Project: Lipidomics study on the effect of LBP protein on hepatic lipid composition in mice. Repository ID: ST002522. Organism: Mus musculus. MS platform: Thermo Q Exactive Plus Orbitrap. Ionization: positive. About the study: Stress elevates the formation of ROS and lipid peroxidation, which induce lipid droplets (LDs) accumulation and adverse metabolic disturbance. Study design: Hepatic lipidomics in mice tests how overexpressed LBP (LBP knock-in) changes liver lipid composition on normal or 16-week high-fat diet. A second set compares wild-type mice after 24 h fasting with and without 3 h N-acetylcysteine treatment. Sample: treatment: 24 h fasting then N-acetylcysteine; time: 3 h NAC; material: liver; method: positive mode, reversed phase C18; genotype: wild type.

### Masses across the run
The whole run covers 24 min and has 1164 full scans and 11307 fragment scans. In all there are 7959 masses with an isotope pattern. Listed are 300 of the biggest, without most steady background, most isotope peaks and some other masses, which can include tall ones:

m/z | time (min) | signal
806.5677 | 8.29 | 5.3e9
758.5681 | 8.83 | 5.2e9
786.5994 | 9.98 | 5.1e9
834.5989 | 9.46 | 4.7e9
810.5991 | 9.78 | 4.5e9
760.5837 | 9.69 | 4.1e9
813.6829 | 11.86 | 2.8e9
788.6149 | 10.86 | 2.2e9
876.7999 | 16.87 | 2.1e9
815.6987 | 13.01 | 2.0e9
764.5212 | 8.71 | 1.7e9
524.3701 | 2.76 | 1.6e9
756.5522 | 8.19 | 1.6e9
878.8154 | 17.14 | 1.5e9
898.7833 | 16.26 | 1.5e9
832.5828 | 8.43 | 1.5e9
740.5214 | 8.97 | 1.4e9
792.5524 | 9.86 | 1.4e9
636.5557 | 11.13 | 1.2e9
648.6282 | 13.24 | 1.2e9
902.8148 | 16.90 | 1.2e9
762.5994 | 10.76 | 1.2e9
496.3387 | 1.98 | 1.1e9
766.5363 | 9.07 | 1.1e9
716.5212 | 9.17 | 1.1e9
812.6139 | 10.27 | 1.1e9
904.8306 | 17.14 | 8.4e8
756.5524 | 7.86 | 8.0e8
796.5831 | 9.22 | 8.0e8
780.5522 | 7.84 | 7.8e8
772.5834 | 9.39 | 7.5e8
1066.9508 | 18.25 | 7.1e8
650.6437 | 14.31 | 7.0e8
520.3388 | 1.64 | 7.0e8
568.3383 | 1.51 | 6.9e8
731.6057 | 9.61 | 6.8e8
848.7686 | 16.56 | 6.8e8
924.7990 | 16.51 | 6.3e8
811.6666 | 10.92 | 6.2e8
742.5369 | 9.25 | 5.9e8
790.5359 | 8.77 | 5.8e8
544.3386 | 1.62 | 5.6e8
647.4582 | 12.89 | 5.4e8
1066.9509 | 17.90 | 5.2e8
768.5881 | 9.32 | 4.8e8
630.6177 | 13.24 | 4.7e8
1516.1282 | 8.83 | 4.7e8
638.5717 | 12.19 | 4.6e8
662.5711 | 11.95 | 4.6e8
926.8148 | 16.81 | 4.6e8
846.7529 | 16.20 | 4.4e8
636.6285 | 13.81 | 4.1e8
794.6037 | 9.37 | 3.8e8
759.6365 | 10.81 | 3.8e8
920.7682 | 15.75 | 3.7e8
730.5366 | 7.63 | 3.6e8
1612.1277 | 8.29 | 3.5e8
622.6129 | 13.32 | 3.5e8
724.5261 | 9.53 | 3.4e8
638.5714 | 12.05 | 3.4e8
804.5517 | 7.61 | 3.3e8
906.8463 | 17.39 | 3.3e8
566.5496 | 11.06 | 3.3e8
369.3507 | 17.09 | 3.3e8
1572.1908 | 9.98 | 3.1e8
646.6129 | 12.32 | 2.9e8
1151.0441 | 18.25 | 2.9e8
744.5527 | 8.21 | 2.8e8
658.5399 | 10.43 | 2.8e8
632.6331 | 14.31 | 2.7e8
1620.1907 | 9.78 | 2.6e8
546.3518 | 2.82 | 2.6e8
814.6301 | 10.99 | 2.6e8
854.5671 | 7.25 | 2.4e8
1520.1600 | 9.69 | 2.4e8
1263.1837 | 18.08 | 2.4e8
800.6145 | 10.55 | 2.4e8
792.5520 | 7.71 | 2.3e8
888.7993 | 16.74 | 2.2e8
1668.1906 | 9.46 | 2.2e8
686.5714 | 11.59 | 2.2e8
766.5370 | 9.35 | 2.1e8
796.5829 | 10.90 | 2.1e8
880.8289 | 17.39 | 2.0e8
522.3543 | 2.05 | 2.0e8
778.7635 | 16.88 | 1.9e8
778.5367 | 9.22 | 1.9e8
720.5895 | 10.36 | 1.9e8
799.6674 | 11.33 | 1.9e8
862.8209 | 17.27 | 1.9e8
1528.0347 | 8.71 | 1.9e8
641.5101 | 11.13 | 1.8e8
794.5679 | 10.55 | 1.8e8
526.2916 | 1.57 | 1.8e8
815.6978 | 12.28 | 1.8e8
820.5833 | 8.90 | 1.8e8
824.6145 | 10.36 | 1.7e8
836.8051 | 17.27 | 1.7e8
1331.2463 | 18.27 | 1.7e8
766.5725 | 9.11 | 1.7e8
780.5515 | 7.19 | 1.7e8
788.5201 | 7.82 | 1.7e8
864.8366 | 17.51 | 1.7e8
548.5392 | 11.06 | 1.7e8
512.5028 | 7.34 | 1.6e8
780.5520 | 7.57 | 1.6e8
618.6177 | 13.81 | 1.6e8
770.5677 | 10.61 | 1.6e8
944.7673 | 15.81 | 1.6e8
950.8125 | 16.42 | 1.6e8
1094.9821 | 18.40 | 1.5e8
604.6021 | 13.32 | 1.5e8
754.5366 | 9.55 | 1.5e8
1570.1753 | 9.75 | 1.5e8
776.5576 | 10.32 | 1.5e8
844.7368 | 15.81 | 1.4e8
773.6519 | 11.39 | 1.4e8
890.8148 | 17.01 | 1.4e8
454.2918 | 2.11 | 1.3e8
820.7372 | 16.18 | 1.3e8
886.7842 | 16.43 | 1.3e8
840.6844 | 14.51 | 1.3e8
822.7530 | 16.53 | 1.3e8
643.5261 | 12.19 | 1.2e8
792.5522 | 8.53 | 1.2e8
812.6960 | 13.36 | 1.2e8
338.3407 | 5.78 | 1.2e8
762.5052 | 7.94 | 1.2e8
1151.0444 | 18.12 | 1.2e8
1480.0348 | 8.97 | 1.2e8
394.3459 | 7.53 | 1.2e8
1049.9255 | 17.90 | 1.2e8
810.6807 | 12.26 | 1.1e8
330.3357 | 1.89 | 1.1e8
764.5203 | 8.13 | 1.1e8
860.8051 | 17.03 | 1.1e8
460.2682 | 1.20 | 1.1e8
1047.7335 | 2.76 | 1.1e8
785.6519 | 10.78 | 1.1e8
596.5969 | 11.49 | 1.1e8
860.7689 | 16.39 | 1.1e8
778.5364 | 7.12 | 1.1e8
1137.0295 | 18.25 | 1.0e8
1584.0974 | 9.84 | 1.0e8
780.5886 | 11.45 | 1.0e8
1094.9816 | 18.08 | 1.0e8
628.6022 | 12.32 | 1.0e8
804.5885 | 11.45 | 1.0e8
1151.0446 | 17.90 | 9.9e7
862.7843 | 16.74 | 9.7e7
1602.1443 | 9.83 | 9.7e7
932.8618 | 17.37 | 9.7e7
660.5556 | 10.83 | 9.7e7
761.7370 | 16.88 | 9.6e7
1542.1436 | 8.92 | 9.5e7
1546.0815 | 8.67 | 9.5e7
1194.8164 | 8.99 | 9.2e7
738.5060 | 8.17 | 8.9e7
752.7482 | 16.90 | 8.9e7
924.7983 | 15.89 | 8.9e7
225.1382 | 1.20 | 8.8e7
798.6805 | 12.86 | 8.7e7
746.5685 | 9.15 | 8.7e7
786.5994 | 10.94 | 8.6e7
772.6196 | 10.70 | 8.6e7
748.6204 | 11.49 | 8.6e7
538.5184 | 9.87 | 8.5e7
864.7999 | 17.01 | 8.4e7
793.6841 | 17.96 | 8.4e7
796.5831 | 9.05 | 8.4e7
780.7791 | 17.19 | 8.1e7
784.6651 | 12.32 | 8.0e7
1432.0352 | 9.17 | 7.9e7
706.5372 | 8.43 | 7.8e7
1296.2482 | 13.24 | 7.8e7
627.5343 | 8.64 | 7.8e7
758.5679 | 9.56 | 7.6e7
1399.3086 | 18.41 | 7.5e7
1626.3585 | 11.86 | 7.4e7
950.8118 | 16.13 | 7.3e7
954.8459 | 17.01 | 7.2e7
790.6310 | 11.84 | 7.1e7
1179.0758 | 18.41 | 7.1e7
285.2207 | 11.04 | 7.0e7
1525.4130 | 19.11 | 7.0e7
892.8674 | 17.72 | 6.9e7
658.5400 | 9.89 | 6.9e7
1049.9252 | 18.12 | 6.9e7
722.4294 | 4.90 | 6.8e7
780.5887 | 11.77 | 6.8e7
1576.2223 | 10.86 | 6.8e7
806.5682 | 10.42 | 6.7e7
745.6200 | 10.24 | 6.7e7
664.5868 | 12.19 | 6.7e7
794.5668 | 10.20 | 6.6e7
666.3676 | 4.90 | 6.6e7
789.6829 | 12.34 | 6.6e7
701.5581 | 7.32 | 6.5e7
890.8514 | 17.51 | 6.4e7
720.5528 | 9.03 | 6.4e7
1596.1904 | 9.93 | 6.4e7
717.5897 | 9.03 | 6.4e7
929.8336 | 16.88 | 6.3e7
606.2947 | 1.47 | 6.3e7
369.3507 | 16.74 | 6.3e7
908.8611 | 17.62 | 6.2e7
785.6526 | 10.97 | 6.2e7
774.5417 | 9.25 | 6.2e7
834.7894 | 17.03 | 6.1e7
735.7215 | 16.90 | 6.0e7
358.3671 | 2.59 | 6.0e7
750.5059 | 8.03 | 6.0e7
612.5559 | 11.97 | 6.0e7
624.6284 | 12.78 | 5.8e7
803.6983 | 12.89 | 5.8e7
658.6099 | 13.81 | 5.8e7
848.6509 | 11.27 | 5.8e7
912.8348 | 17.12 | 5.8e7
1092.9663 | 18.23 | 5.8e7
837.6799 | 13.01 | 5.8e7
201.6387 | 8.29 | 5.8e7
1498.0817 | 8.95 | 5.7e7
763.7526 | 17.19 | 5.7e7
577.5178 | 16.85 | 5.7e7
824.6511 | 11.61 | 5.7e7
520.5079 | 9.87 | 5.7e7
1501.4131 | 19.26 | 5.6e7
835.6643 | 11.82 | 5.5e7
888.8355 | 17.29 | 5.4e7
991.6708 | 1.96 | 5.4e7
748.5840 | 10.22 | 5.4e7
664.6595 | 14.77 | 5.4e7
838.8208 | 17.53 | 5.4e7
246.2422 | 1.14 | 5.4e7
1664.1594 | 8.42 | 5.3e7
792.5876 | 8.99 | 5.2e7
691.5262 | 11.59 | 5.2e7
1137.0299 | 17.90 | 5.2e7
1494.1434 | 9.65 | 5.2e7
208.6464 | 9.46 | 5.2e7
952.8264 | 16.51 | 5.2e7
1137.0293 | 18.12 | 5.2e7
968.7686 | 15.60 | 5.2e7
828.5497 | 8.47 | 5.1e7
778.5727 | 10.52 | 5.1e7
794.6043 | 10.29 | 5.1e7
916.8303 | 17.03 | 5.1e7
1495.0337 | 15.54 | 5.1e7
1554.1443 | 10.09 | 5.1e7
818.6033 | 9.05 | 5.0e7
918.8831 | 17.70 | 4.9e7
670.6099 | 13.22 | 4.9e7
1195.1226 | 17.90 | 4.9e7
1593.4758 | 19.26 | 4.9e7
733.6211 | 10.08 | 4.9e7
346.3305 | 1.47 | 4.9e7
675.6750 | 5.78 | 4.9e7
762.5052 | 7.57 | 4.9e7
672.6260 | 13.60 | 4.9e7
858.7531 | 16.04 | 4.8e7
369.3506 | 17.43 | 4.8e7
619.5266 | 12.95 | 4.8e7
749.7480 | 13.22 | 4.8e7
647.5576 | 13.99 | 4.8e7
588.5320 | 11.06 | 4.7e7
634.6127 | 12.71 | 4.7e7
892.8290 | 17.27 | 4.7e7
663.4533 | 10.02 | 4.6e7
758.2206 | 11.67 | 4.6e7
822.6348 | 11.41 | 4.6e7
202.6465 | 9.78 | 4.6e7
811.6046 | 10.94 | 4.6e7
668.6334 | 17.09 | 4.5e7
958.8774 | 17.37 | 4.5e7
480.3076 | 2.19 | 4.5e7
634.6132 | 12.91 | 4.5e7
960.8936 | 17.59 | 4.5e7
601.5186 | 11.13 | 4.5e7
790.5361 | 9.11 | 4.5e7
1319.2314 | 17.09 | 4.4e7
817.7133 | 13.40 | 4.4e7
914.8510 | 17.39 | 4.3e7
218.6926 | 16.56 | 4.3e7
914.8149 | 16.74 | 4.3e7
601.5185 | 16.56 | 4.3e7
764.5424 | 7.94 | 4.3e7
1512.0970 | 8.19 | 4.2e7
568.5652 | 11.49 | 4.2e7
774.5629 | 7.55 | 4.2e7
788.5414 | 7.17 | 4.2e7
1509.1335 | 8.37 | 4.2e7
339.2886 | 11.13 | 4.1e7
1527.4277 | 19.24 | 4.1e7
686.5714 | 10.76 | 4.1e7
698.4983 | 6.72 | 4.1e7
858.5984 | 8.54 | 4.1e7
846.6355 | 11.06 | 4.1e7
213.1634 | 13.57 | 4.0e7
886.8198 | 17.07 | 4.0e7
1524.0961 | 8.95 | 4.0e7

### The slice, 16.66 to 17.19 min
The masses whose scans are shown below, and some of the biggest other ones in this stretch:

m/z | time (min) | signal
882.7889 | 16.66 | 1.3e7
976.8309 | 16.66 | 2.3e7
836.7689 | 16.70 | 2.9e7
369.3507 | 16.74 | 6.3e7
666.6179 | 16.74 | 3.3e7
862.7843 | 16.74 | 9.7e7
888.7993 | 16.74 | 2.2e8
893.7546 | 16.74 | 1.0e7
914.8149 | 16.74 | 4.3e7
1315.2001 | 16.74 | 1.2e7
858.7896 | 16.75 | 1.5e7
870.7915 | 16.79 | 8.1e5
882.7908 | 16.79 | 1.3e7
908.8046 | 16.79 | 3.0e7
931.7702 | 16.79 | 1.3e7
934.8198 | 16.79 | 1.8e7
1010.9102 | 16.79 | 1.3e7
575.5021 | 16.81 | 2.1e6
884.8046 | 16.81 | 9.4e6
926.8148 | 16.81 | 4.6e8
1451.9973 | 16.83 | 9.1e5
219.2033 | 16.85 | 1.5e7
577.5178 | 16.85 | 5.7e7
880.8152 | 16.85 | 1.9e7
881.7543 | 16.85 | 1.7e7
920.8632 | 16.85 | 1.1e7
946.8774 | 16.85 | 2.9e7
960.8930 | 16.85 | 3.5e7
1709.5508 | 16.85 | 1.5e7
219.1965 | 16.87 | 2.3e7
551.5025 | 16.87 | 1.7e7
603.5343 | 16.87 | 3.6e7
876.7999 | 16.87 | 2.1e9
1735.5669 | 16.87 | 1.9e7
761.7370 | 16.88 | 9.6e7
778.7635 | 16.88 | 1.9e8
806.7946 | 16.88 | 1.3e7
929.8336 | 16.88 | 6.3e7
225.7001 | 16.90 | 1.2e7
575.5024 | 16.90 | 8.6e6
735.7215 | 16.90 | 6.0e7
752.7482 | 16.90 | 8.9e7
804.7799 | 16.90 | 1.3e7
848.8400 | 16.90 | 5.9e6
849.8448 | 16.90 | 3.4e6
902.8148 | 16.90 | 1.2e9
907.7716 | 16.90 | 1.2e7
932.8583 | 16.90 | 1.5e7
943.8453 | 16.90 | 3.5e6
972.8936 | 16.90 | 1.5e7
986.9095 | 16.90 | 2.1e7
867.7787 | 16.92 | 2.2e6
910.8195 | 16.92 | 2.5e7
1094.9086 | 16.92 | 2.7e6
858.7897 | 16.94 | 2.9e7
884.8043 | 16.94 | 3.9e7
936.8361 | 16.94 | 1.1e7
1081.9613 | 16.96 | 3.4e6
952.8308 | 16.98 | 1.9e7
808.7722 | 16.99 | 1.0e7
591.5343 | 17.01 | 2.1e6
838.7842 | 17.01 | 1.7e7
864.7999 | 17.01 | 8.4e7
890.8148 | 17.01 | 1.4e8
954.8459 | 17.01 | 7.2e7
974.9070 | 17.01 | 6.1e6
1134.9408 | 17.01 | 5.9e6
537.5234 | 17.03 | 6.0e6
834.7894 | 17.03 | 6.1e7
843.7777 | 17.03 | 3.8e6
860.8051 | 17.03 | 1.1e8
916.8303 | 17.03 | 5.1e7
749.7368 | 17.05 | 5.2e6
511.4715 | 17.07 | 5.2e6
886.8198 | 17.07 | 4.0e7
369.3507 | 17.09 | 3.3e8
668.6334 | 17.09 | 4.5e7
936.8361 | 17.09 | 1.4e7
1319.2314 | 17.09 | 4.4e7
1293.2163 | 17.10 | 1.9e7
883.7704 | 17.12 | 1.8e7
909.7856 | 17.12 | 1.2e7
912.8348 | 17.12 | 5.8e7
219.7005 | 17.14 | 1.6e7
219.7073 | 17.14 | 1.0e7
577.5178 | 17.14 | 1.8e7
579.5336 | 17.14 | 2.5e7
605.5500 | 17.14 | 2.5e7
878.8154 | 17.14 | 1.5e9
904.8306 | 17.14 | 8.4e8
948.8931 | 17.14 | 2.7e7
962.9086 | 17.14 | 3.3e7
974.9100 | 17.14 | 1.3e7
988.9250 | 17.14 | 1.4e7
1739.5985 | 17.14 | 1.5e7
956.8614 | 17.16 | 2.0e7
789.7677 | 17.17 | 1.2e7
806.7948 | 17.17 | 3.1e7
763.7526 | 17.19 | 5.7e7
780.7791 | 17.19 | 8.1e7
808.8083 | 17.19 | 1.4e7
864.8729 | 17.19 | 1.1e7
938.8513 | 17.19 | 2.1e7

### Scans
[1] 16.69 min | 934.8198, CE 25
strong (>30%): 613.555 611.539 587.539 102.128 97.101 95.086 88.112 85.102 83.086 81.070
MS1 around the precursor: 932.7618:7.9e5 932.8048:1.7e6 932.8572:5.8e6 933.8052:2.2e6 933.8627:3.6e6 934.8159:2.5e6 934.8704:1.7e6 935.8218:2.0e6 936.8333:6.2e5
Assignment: The ion is C61H108NO5+. Estimated probability 0.96. Class: Glycerolipids. This scan alone may not settle the call.
Peak formulas, by exact mass: 81.070 = C6H9+; 83.086 = C6H11+; 85.102 = C6H13+; 95.086 = C7H11+; 97.101 = C7H13+; 587.539 = C39H71O3+; 611.539 = C41H71O3+; 613.555 = C41H73O3+

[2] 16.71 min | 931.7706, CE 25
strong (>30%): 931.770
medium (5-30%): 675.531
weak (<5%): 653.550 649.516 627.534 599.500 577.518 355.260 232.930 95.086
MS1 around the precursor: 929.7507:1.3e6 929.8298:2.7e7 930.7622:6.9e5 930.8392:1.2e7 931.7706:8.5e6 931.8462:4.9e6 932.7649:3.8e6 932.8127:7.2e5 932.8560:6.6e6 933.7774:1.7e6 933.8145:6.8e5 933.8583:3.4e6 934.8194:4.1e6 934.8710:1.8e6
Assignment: Ion C59H104NaO6+, likely [M+Na]+ of C59H104O6; structure open. Estimated probability 0.92.
Peak formulas, by exact mass: 95.086 = C7H11+; 355.260 = C22H36NaO2+; 599.500 = C37H68NaO4+; 649.516 = C41H70NaO4+; 675.531 = C43H72NaO4+; 931.770 = precursor

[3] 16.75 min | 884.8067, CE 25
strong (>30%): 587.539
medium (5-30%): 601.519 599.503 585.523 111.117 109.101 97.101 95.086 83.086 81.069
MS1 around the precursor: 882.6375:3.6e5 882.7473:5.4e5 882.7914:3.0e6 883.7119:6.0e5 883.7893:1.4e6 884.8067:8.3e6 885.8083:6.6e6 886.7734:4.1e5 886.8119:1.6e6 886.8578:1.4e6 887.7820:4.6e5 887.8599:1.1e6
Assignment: Ion C57H106NO5+, likely [M+NH4]+ of C57H102O5; structure open. Estimated probability 0.81.
Peak formulas, by exact mass: 81.069 = C6H9+; 83.086 = C6H11+; 95.086 = C7H11+; 97.101 = C7H13+; 109.101 = C8H13+; 111.117 = C8H15+; 585.523 = C39H69O3+; 587.539 = C39H71O3+; 599.503 = C39H67O4+; 601.519 = C39H69O4+

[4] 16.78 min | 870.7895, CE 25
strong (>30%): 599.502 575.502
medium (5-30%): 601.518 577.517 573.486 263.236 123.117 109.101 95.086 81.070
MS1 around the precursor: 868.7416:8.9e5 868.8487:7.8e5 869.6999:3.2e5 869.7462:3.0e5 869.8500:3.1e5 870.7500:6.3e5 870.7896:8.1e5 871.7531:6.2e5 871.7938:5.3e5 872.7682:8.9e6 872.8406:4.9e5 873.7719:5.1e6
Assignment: The ion is C56H104NO5+. Another ion of the same compound would help confirm this. Estimated probability 0.96.
Peak formulas, by exact mass: 81.070 = C6H9+; 95.086 = C7H11+; 109.101 = C8H13+; 123.117 = C9H15+; 263.236 = C18H31O+; 573.486 = C37H65O4+; 575.502 = C37H67O4+; 599.502 = C39H67O4+; 601.518 = C39H69O4+

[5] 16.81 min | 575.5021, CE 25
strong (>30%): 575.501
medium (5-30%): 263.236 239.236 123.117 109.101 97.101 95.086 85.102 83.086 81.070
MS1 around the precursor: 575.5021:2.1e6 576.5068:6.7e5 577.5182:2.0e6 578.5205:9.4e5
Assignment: Tentative composition C37H67O4+. This spectrum alone may not be enough to confirm it. Estimated probability 0.67.
Peak formulas, by exact mass: 81.070 = C6H9+; 83.086 = C6H11+; 85.102 = C6H13+; 95.086 = C7H11+; 97.101 = C7H13+; 109.101 = C8H13+; 123.117 = C9H15+; 239.236 = C16H31O+; 263.236 = C18H31O+; 575.501 = precursor

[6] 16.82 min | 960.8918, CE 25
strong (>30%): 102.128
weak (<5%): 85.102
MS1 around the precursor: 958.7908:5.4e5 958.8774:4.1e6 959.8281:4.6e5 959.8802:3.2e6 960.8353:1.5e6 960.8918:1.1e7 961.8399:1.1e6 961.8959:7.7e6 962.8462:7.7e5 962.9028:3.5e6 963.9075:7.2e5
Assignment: Tentative composition C61H118NO6+. Estimated probability 0.59.

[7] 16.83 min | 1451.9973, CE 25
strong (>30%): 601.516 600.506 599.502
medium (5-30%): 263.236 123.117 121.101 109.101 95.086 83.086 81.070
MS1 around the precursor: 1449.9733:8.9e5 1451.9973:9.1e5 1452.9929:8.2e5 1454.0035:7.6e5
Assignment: The ion is C81H145O17P2+. Much of the strong signal is not assigned to this ion.

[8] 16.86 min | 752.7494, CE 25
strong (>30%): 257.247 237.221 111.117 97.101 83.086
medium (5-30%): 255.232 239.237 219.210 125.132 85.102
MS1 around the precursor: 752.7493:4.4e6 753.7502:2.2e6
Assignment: Ion C48H98NO4+, likely [M+NH4]+ of C48H94O4; structure open. Estimated probability 0.74.
Peak formulas, by exact mass: 83.086 = C6H11+; 85.102 = C6H13+; 97.101 = C7H13+; 111.117 = C8H15+; 125.132 = C9H17+; 219.210 = C16H27+; 237.221 = C16H29O+; 239.237 = C16H31O+; 255.232 = C16H31O2+; 257.247 = C16H33O2+
Ranked candidates for C48H94O4 [M+NH4]+: 0.18 16-hexadecanoyloxyhexadecyl hexadecanoate, CCCCCCCCCCCCCCCC(=O)OCCCCCCCCCCCCCCCCOC(=O)CCCCCCCCCCCCCCC; 0.09 1,2-O,O-dihexadecanoyl-1,2-hexadecanediol, CCCCCCCCCCCCCCCC(=O)OCC(CCCCCCCCCCCCCC)OC(=O)CCCCCCCCCCCCCCC; 0.73 none of these

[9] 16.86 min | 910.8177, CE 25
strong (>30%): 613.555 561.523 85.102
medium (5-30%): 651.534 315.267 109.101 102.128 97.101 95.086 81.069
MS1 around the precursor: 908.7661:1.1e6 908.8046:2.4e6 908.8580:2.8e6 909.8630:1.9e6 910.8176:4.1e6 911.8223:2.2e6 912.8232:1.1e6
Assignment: Ion C59H108NO5+, likely [M+NH4]+ of C59H104O5; structure open. This scan alone may not settle the call. Estimated probability 0.92.
Peak formulas, by exact mass: 81.069 = C6H9+; 85.102 = C6H13+; 95.086 = C7H11+; 97.101 = C7H13+; 109.101 = C8H13+; 315.267 = C22H35O+; 561.523 = C37H69O3+; 613.555 = C41H73O3+

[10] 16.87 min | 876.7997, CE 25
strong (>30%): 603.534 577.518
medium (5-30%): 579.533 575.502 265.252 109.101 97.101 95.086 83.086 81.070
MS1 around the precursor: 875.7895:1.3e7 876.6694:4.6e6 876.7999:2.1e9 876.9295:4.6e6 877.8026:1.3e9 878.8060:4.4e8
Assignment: [M+NH4]+ of TG 52:2, C55H102O6 (rule-based lipid annotation).
Peak formulas, by exact mass: 81.070 = C6H9+; 83.086 = C6H11+; 95.086 = C7H11+; 97.101 = C7H13+; 109.101 = C8H13+; 265.252 = C18H33O+; 575.502 = C37H67O4+; 577.518 = C37H69O4+; 603.534 = C39H71O4+

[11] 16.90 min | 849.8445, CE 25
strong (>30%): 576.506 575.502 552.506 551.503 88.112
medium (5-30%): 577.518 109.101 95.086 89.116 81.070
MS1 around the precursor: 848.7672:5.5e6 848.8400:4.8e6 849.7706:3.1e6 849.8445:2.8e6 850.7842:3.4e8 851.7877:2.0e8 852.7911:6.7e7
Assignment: By mass alone: 109.101 C8H13+, 95.086 C7H11+, 88.112 C5H14N+, 81.070 C6H9+. The spectrum may be mixed.

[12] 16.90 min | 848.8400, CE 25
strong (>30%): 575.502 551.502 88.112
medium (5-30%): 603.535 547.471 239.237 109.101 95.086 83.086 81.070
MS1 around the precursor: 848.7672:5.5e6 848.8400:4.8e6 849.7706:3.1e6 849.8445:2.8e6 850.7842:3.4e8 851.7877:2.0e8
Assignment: By mass alone: 109.101 C8H13+, 95.086 C7H11+, 88.112 C5H14N+, 83.086 C6H11+, 81.070 C6H9+. The spectrum may be mixed.

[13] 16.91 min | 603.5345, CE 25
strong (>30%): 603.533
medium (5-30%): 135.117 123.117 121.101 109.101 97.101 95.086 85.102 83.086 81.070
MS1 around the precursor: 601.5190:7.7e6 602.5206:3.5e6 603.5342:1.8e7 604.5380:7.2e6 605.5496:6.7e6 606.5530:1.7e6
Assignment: Comes out with scan 10, which has this ion among its fragments, so it may be a piece broken off in the ion source. From this scan alone: The ion is C39H71O4+. Estimated probability 0.99.
Peak formulas, by exact mass: 81.070 = C6H9+; 83.086 = C6H11+; 85.102 = C6H13+; 95.086 = C7H11+; 97.101 = C7H13+; 109.101 = C8H13+; 121.101 = C9H13+; 123.117 = C9H15+; 135.117 = C10H15+; 603.533 = precursor

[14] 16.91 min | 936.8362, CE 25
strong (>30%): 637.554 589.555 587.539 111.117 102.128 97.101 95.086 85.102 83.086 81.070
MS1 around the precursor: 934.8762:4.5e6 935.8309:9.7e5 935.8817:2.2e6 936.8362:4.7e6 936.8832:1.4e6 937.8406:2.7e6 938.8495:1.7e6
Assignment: Tentative composition C61H110NO5+. Estimated probability 0.59.
Peak formulas, by exact mass: 81.070 = C6H9+; 83.086 = C6H11+; 85.102 = C6H13+; 95.086 = C7H11+; 97.101 = C7H13+; 111.117 = C8H15+; 587.539 = C39H71O3+; 589.555 = C39H73O3+; 637.554 = C43H73O3+

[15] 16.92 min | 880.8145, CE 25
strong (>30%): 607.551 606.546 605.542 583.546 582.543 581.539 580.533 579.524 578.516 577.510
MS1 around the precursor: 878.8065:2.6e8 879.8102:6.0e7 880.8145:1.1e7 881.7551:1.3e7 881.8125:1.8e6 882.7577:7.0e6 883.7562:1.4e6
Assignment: Unknown.

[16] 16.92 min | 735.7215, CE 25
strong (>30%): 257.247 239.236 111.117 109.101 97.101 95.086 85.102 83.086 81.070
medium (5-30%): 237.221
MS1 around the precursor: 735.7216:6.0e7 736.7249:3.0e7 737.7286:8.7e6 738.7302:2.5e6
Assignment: Elutes with scan 8, and together they fit one molecule, C48H94O4, as [M+NH4]+ there and [M+H]+ here. That would make the ion C48H95O4+.
Peak formulas, by exact mass: 81.070 = C6H9+; 83.086 = C6H11+; 85.102 = C6H13+; 95.086 = C7H11+; 97.101 = C7H13+; 109.101 = C8H13+; 111.117 = C8H15+; 237.221 = C16H29O+; 239.236 = C16H31O+; 257.247 = C16H33O2+

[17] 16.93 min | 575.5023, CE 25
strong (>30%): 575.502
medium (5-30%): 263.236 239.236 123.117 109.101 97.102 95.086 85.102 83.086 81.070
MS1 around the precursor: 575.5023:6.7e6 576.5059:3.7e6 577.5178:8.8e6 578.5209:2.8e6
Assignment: Tentative composition C37H67O4+. This spectrum alone may not be enough to confirm it. Estimated probability 0.68.
Peak formulas, by exact mass: 81.070 = C6H9+; 83.086 = C6H11+; 85.102 = C6H13+; 95.086 = C7H11+; 97.102 = C7H13+; 109.101 = C8H13+; 123.117 = C9H15+; 239.236 = C16H31O+; 263.236 = C18H31O+; 575.502 = precursor

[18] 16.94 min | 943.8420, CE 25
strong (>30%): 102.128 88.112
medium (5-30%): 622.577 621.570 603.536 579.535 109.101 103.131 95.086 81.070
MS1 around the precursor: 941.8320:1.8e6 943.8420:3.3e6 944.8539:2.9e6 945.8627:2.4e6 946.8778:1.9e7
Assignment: The ion is C59H111N2O6+. Another ion of the same compound would help confirm this. Estimated probability 0.96.
Peak formulas, by exact mass: 81.070 = C6H9+; 88.112 = C5H14N+; 95.086 = C7H11+; 102.128 = C6H16N+; 109.101 = C8H13+; 579.535 = C37H71O4+; 603.536 = C39H71O4+; 622.577 = C39H76NO4+

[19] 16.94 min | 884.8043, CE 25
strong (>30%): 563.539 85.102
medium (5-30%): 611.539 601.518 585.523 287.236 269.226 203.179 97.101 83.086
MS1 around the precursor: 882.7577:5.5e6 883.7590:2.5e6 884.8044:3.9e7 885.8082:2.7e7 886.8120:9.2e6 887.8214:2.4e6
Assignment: Tentative composition C57H106NO5+.
Peak formulas, by exact mass: 83.086 = C6H11+; 85.102 = C6H13+; 97.101 = C7H13+; 203.179 = C15H23+; 269.226 = C20H29+; 287.236 = C20H31O+; 563.539 = C37H71O3+; 585.523 = C39H69O3+; 601.518 = C39H69O4+; 611.539 = C41H71O3+

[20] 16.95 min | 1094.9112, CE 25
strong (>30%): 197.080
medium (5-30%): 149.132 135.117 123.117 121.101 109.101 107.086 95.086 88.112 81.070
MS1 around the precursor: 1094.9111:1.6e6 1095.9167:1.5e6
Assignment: By mass alone: 149.132 C11H17+, 135.117 C10H15+, 123.117 C9H15+, 121.101 C9H13+, 109.101 C8H13+, 107.086 C8H11+, 95.086 C7H11+, 88.112 C5H14N+, 81.070 C6H9+.

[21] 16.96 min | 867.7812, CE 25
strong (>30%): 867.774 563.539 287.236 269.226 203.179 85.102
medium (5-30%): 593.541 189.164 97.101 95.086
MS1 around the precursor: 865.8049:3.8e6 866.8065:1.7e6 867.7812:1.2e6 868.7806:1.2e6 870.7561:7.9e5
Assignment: By mass alone: 97.101 C7H13+, 95.086 C7H11+, 85.102 C6H13+.

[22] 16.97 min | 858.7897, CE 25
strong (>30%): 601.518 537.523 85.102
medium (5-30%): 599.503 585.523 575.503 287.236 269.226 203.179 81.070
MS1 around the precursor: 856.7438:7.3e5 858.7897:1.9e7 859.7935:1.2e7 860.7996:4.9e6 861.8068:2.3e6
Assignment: C55H100O5, [M+NH4]+: TG O-52:4 or an isomer (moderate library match). Belongs to ether triacylglycerol.
Peak formulas, by exact mass: 85.102 = C6H13+; 203.179 = C15H23+; 537.523 = C35H69O3+; 585.523 = C39H69O3+; 601.518 = C39H69O4+

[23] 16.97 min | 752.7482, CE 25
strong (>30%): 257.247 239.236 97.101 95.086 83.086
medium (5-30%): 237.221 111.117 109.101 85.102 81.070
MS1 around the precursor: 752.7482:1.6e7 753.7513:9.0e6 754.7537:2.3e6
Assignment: Ion C48H98NO4+, likely [M+NH4]+ of C48H94O4; structure open. Estimated probability 0.75.
Peak formulas, by exact mass: 81.070 = C6H9+; 83.086 = C6H11+; 85.102 = C6H13+; 95.086 = C7H11+; 97.101 = C7H13+; 109.101 = C8H13+; 111.117 = C8H15+; 237.221 = C16H29O+; 239.236 = C16H31O+; 257.247 = C16H33O2+
Ranked candidates for C48H94O4 [M+NH4]+: 0.18 16-hexadecanoyloxyhexadecyl hexadecanoate, CCCCCCCCCCCCCCCC(=O)OCCCCCCCCCCCCCCCCOC(=O)CCCCCCCCCCCCCCC; 0.09 1,2-O,O-dihexadecanoyl-1,2-hexadecanediol, CCCCCCCCCCCCCCCC(=O)OCC(CCCCCCCCCCCCCC)OC(=O)CCCCCCCCCCCCCCC; 0.73 none of these

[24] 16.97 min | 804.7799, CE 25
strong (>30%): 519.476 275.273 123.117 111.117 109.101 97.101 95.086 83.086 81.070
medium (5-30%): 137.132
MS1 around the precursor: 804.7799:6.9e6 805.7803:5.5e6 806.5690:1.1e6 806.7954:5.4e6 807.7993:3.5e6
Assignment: Tentative composition C52H102NO4+. Another ion of the same compound would help confirm this. Estimated probability 0.76.
Peak formulas, by exact mass: 81.070 = C6H9+; 83.086 = C6H11+; 95.086 = C7H11+; 97.101 = C7H13+; 109.101 = C8H13+; 111.117 = C8H15+; 123.117 = C9H15+; 137.132 = C10H17+; 275.273 = C20H35+; 519.476 = C34H63O3+

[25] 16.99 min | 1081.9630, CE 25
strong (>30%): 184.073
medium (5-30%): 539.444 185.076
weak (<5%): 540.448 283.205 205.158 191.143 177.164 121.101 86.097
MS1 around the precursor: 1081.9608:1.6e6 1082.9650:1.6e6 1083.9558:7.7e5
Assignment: Tentative composition C65H130N2O7P+. Estimated probability 0.71.
Peak formulas, by exact mass: 86.097 = C5H12N+; 184.073 = C5H15NO4P+

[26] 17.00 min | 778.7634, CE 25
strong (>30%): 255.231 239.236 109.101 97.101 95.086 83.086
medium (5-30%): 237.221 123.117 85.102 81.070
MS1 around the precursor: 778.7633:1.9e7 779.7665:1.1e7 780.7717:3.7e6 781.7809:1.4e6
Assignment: Ion C50H100NO4+, likely [M+NH4]+ of C50H96O4; structure open. Estimated probability 0.79.
Peak formulas, by exact mass: 81.070 = C6H9+; 83.086 = C6H11+; 85.102 = C6H13+; 95.086 = C7H11+; 97.101 = C7H13+; 109.101 = C8H13+; 123.117 = C9H15+; 237.221 = C16H29O+; 239.236 = C16H31O+; 255.231 = C16H31O2+

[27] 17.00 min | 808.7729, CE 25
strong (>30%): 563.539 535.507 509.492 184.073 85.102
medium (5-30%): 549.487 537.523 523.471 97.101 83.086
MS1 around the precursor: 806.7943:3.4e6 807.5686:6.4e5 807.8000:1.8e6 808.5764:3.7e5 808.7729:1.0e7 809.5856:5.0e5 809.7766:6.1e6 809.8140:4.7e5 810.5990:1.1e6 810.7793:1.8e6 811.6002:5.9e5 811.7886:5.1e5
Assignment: [M+NH4]+ of C51H98O5. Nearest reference: TG O-48:1; the fit is partial. Belongs to ether triacylglycerol.
Peak formulas, by exact mass: 83.086 = C6H11+; 85.102 = C6H13+; 97.101 = C7H13+; 509.492 = C33H65O3+; 523.471 = C33H63O4+; 535.507 = C35H67O3+; 537.523 = C35H69O3+; 563.539 = C37H71O3+

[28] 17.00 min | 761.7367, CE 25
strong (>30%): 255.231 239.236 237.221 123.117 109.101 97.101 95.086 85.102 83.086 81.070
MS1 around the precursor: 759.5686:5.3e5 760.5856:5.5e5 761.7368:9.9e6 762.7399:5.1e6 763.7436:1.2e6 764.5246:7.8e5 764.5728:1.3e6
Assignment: Elutes with scan 26, and together they fit one molecule, C50H96O4, as [M+NH4]+ there and [M+H]+ here. The ion is then C50H97O4+.
Peak formulas, by exact mass: 81.070 = C6H9+; 83.086 = C6H11+; 85.102 = C6H13+; 95.086 = C7H11+; 97.101 = C7H13+; 109.101 = C8H13+; 123.117 = C9H15+; 237.221 = C16H29O+; 239.236 = C16H31O+; 255.231 = C16H31O2+

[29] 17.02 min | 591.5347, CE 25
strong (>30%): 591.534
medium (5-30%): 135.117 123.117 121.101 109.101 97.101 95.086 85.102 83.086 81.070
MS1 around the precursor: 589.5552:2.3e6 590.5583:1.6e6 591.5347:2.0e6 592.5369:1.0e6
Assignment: The ion is C38H71O4+. Estimated probability 1.00.
Peak formulas, by exact mass: 81.070 = C6H9+; 83.086 = C6H11+; 85.102 = C6H13+; 95.086 = C7H11+; 97.101 = C7H13+; 109.101 = C8H13+; 121.101 = C9H13+; 123.117 = C9H15+; 135.117 = C10H15+; 591.534 = precursor

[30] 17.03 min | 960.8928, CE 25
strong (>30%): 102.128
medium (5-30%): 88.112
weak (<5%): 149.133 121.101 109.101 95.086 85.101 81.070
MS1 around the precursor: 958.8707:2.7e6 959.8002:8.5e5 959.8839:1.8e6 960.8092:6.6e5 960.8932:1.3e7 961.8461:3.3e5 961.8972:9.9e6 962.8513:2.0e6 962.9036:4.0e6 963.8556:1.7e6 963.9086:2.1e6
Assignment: Tentative composition C61H118NO6+. Estimated probability 0.59.
Peak formulas, by exact mass: 81.070 = C6H9+

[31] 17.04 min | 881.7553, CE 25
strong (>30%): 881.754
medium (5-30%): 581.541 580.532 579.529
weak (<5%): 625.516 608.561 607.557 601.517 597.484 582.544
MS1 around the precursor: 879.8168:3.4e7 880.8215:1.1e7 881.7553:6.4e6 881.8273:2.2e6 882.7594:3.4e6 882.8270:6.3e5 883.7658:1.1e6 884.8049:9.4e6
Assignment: Comes out with scan 10, and the two masses fit one molecule, C55H102O6, as [M+NH4]+ there and [M+Na]+ here. That would make the ion C55H102NaO6+.

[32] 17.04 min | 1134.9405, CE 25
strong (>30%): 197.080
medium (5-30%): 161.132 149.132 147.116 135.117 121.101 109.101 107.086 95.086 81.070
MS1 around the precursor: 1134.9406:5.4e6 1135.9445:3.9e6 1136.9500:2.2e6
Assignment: By mass alone: 161.132 C12H17+, 149.132 C11H17+, 147.116 C11H15+, 135.117 C10H15+, 121.101 C9H13+, 109.101 C8H13+, 107.086 C8H11+, 95.086 C7H11+, 81.070 C6H9+.

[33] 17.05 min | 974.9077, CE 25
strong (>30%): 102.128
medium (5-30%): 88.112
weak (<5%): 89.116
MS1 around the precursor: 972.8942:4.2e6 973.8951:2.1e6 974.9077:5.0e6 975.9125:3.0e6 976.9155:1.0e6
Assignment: Tentative composition C62H120NO6+. Estimated probability 0.84. Class: Glycerolipids. This scan alone may not settle the call.

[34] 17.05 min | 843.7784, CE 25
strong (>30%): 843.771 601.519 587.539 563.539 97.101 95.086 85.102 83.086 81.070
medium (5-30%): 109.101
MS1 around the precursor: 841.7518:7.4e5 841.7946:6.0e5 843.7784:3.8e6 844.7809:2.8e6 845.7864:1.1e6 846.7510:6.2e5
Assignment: By mass alone: 109.101 C8H13+, 97.101 C7H13+, 95.086 C7H11+, 85.102 C6H13+, 83.086 C6H11+, 81.070 C6H9+.

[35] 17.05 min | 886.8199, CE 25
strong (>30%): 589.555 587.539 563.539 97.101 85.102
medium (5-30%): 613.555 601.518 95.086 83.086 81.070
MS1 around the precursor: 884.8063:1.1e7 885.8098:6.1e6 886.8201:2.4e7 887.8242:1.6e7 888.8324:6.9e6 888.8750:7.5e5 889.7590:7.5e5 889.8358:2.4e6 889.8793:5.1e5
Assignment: Tentative composition C57H108NO5+.
Peak formulas, by exact mass: 81.070 = C6H9+; 83.086 = C6H11+; 85.102 = C6H13+; 95.086 = C7H11+; 97.101 = C7H13+; 563.539 = C37H71O3+; 587.539 = C39H71O3+; 589.555 = C39H73O3+; 601.518 = C39H69O4+; 613.555 = C41H73O3+

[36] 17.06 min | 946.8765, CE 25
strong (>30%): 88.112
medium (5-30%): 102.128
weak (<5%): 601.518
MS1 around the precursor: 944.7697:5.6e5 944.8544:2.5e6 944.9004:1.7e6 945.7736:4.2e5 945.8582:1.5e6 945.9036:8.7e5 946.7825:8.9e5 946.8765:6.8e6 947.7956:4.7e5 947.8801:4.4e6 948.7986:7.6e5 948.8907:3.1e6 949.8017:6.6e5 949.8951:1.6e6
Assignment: The ion is C60H116NO6+. Estimated probability 0.92. Class: Glycerolipids.

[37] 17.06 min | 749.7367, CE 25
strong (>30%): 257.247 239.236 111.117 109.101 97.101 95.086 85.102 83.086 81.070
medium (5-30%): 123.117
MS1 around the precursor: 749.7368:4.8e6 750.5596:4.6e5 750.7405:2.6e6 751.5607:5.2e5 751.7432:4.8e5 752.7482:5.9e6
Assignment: Tentative composition C49H97O4+. Estimated probability 0.61.
Peak formulas, by exact mass: 81.070 = C6H9+; 83.086 = C6H11+; 85.102 = C6H13+; 95.086 = C7H11+; 97.101 = C7H13+; 109.101 = C8H13+; 111.117 = C8H15+; 123.117 = C9H15+; 239.236 = C16H31O+; 257.247 = C16H33O2+

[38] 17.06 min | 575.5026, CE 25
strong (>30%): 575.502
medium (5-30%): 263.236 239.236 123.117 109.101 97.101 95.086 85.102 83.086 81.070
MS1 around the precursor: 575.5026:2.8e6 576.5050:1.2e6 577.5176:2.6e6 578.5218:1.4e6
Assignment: Tentative composition C37H67O4+. This spectrum alone may not be enough to confirm it. Estimated probability 0.67.
Peak formulas, by exact mass: 81.070 = C6H9+; 83.086 = C6H11+; 85.102 = C6H13+; 95.086 = C7H11+; 97.101 = C7H13+; 109.101 = C8H13+; 123.117 = C9H15+; 239.236 = C16H31O+; 263.236 = C18H31O+; 575.502 = precursor

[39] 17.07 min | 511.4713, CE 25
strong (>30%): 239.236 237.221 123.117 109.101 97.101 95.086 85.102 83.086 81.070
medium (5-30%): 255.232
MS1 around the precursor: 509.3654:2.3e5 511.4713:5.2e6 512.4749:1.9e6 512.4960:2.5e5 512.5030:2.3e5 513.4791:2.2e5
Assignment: The ion is C32H63O4+. Estimated probability 0.99.
Peak formulas, by exact mass: 81.070 = C6H9+; 83.086 = C6H11+; 85.102 = C6H13+; 95.086 = C7H11+; 97.101 = C7H13+; 109.101 = C8H13+; 123.117 = C9H15+; 237.221 = C16H29O+; 255.232 = C16H31O2+

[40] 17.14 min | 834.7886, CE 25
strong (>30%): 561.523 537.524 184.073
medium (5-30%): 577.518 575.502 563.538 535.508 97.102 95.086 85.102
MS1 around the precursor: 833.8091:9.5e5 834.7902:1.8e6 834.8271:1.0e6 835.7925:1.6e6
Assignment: By mass alone: 97.102 C7H13+, 95.086 C7H11+, 85.102 C6H13+.

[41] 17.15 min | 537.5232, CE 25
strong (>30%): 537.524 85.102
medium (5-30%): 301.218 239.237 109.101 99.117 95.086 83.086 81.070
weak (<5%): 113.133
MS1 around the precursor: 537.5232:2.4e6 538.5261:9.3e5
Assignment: Tentative formulas, best first: C35H69O3+, score 0.85. If right, neutral C35H68O3, [M+H]+. Assuming C35H69O3+: fragments: 239.237 C16H31O+, 113.133 C8H17+, 109.101 C8H13+, 99.117 C7H15+, 95.086 C7H11+, 85.102 C6H13+, 83.086 C6H11+, 81.070 C6H9+.

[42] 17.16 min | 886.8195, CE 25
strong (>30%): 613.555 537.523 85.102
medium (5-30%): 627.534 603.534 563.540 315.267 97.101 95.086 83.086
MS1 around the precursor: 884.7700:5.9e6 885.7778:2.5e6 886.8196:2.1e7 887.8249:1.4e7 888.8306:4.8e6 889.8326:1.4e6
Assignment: Ion C57H108NO5+, likely [M+NH4]+ of C57H104O5; structure open. Estimated probability 0.85.
Peak formulas, by exact mass: 83.086 = C6H11+; 85.102 = C6H13+; 95.086 = C7H11+; 97.101 = C7H13+; 537.523 = C35H69O3+; 563.540 = C37H71O3+; 603.534 = C39H71O4+; 613.555 = C41H73O3+

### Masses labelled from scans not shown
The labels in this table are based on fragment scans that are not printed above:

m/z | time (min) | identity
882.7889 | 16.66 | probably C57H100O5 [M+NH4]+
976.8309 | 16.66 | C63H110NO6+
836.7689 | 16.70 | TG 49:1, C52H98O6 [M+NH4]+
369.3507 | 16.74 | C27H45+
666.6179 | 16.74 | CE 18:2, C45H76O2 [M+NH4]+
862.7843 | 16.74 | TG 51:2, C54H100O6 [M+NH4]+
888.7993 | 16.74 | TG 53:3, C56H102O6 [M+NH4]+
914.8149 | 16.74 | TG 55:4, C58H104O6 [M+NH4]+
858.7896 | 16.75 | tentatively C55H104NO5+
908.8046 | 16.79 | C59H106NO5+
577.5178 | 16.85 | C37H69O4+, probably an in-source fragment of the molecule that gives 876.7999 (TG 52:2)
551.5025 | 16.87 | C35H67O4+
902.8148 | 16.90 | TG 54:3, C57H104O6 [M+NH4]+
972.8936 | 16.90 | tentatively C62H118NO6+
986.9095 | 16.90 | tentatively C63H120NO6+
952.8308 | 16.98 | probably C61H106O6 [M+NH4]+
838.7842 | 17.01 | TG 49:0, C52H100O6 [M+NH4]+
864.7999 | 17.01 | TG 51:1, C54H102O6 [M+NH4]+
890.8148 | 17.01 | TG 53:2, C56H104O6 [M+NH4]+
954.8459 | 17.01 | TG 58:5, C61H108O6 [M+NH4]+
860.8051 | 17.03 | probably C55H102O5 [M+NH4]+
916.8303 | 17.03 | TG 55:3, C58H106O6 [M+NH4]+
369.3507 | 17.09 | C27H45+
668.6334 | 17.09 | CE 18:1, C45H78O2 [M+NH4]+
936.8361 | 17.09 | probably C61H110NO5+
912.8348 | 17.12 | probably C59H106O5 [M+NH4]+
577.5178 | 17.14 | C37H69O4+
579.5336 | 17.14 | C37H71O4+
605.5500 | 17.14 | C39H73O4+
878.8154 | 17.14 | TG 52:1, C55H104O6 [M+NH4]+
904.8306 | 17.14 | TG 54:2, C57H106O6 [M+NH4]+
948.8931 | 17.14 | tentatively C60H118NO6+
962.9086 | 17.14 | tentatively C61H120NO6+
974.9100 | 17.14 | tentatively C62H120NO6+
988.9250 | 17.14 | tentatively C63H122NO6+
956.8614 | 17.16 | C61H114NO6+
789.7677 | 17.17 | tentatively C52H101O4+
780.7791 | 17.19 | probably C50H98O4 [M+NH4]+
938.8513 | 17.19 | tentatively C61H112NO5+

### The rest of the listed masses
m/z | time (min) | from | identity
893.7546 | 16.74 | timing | probably [M+Na]+ of the molecule that gives 888.7993 (TG 53:3)
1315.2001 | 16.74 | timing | probably [2M+NH4]+ of the molecule that gives 666.6179 (CE 18:2)
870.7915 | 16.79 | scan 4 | probably C56H104NO5+
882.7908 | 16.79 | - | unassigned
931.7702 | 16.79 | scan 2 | probably C59H104O6 [M+Na]+
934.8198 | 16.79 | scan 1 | probably C61H108NO5+
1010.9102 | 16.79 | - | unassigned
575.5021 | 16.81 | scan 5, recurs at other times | tentatively C37H67O4+ (perhaps background, or a peak's tail)
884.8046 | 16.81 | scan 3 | probably C57H102O5 [M+NH4]+
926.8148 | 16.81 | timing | probably [M+NH4]+ of the molecule that gives 931.7702 (C59H104O6)
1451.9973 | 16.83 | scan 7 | probably C81H145O17P2+ (the spectrum may be mixed)
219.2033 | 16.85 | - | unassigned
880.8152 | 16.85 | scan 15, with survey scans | probably an isotope peak of 876.7999
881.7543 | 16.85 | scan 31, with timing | probably [M+Na]+ of the molecule that gives 876.7999 (TG 52:2)
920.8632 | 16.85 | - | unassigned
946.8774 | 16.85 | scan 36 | C60H116NO6+
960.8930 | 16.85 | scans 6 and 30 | tentatively C61H118NO6+
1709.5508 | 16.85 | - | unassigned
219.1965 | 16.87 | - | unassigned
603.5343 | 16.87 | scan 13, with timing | C39H71O4+, probably an in-source fragment of the molecule that gives 876.7999 (TG 52:2)
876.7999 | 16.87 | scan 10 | TG 52:2, C55H102O6 [M+NH4]+
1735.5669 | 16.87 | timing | probably [2M+NH4]+ of the molecule that gives 876.7999 (TG 52:2)
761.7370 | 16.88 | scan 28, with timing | probably [M+H]+ of the molecule that gives 778.7635 (C50H96O4)
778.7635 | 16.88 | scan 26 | probably C50H96O4 [M+NH4]+
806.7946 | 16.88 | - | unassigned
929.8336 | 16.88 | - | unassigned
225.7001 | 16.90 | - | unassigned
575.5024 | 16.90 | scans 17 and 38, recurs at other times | tentatively C37H67O4+ (perhaps background, or a peak's tail)
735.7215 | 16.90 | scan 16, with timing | probably [M+H]+ of the molecule that gives 752.7482 (C48H94O4)
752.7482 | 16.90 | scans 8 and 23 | probably C48H94O4 [M+NH4]+
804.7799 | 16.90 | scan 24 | tentatively C52H102NO4+
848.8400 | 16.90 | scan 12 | unassigned
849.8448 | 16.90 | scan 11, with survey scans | probably an isotope peak of 848.8400
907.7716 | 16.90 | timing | probably [M+Na]+ of the molecule that gives 902.8148 (TG 54:3)
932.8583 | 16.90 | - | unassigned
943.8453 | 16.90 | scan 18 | probably C59H111N2O6+
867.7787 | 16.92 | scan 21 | unassigned
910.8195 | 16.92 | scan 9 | probably C59H104O5 [M+NH4]+
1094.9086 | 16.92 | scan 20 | unassigned
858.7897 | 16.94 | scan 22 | tentatively TG O-52:4 or an isomer, C55H100O5 [M+NH4]+
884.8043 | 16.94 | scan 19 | tentatively C57H106NO5+
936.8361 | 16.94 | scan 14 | tentatively C61H110NO5+
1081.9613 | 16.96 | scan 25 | tentatively C65H130N2O7P+
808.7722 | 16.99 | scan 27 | tentatively TG O-48:1 or an isomer, C51H98O5 [M+NH4]+
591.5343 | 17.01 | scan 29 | C38H71O4+
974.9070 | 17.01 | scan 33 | tentatively C62H120NO6+
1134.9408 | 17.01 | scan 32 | unassigned
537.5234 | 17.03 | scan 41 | unassigned
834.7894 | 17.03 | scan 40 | unassigned
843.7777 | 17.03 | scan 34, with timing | probably [M+H]+ of the molecule that gives 860.8051 (C55H102O5)
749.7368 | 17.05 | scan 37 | tentatively C49H97O4+
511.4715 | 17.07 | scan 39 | C32H63O4+
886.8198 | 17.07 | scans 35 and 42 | probably C57H104O5 [M+NH4]+
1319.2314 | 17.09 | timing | probably [2M+NH4]+ of the molecule that gives 668.6334 (CE 18:1)
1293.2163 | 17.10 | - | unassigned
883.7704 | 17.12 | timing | probably [M+Na]+ of the molecule that gives 878.8154 (TG 52:1)
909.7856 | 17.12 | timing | probably [M+Na]+ of the molecule that gives 904.8306 (TG 54:2)
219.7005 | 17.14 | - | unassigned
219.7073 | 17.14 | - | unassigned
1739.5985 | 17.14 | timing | probably [2M+NH4]+ of the molecule that gives 878.8154 (TG 52:1)
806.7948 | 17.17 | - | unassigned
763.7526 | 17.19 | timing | probably [M+H]+ of the molecule that gives 780.7791 (C50H98O4)
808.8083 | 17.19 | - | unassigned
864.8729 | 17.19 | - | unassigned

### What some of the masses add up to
- At 16.74 min, 2 masses probably come from one molecule, TG 53:3 (C56H102O6): 888.7993 [M+NH4]+ and 893.7546 [M+Na]+.
- At 16.74 min, 2 masses probably come from one molecule, CE 18:2 (C45H76O2): 666.6179 [M+NH4]+ and 1315.2001 [2M+NH4]+.
- At 16.79 min, 2 masses probably come from one molecule, C59H104O6: 931.7702 [M+Na]+ and 926.8148 [M+NH4]+.
- At 16.87 min, 5 masses probably come from one molecule, TG 52:2 (C55H102O6): 876.7999 [M+NH4]+, 881.7543 [M+Na]+, 1735.5669 [2M+NH4]+, 577.5178 fragment and 603.5343 fragment.
- At 16.88 min, 2 masses probably come from one molecule, C50H96O4: 778.7635 [M+NH4]+ and 761.7370 [M+H]+.
- At 16.90 min, 2 masses probably come from one molecule, TG 54:3 (C57H104O6): 902.8148 [M+NH4]+ and 907.7716 [M+Na]+.
- At 16.90 min, 2 masses probably come from one molecule, C48H94O4: 752.7482 [M+NH4]+ and 735.7215 [M+H]+.
- At 17.03 min, 2 masses probably come from one molecule, C55H102O5: 860.8051 [M+NH4]+ and 843.7777 [M+H]+.
- At 17.09 min, 2 masses probably come from one molecule, CE 18:1 (C45H78O2): 668.6334 [M+NH4]+ and 1319.2314 [2M+NH4]+.
- At 17.14 min, 3 masses probably come from one molecule, TG 52:1 (C55H104O6): 878.8154 [M+NH4]+, 883.7704 [M+Na]+ and 1739.5985 [2M+NH4]+.
- At 17.14 min, 2 masses probably come from one molecule, TG 54:2 (C57H106O6): 904.8306 [M+NH4]+ and 909.7856 [M+Na]+.
- At 17.19 min, 2 masses probably come from one molecule, C50H98O4: 780.7791 [M+NH4]+ and 763.7526 [M+H]+.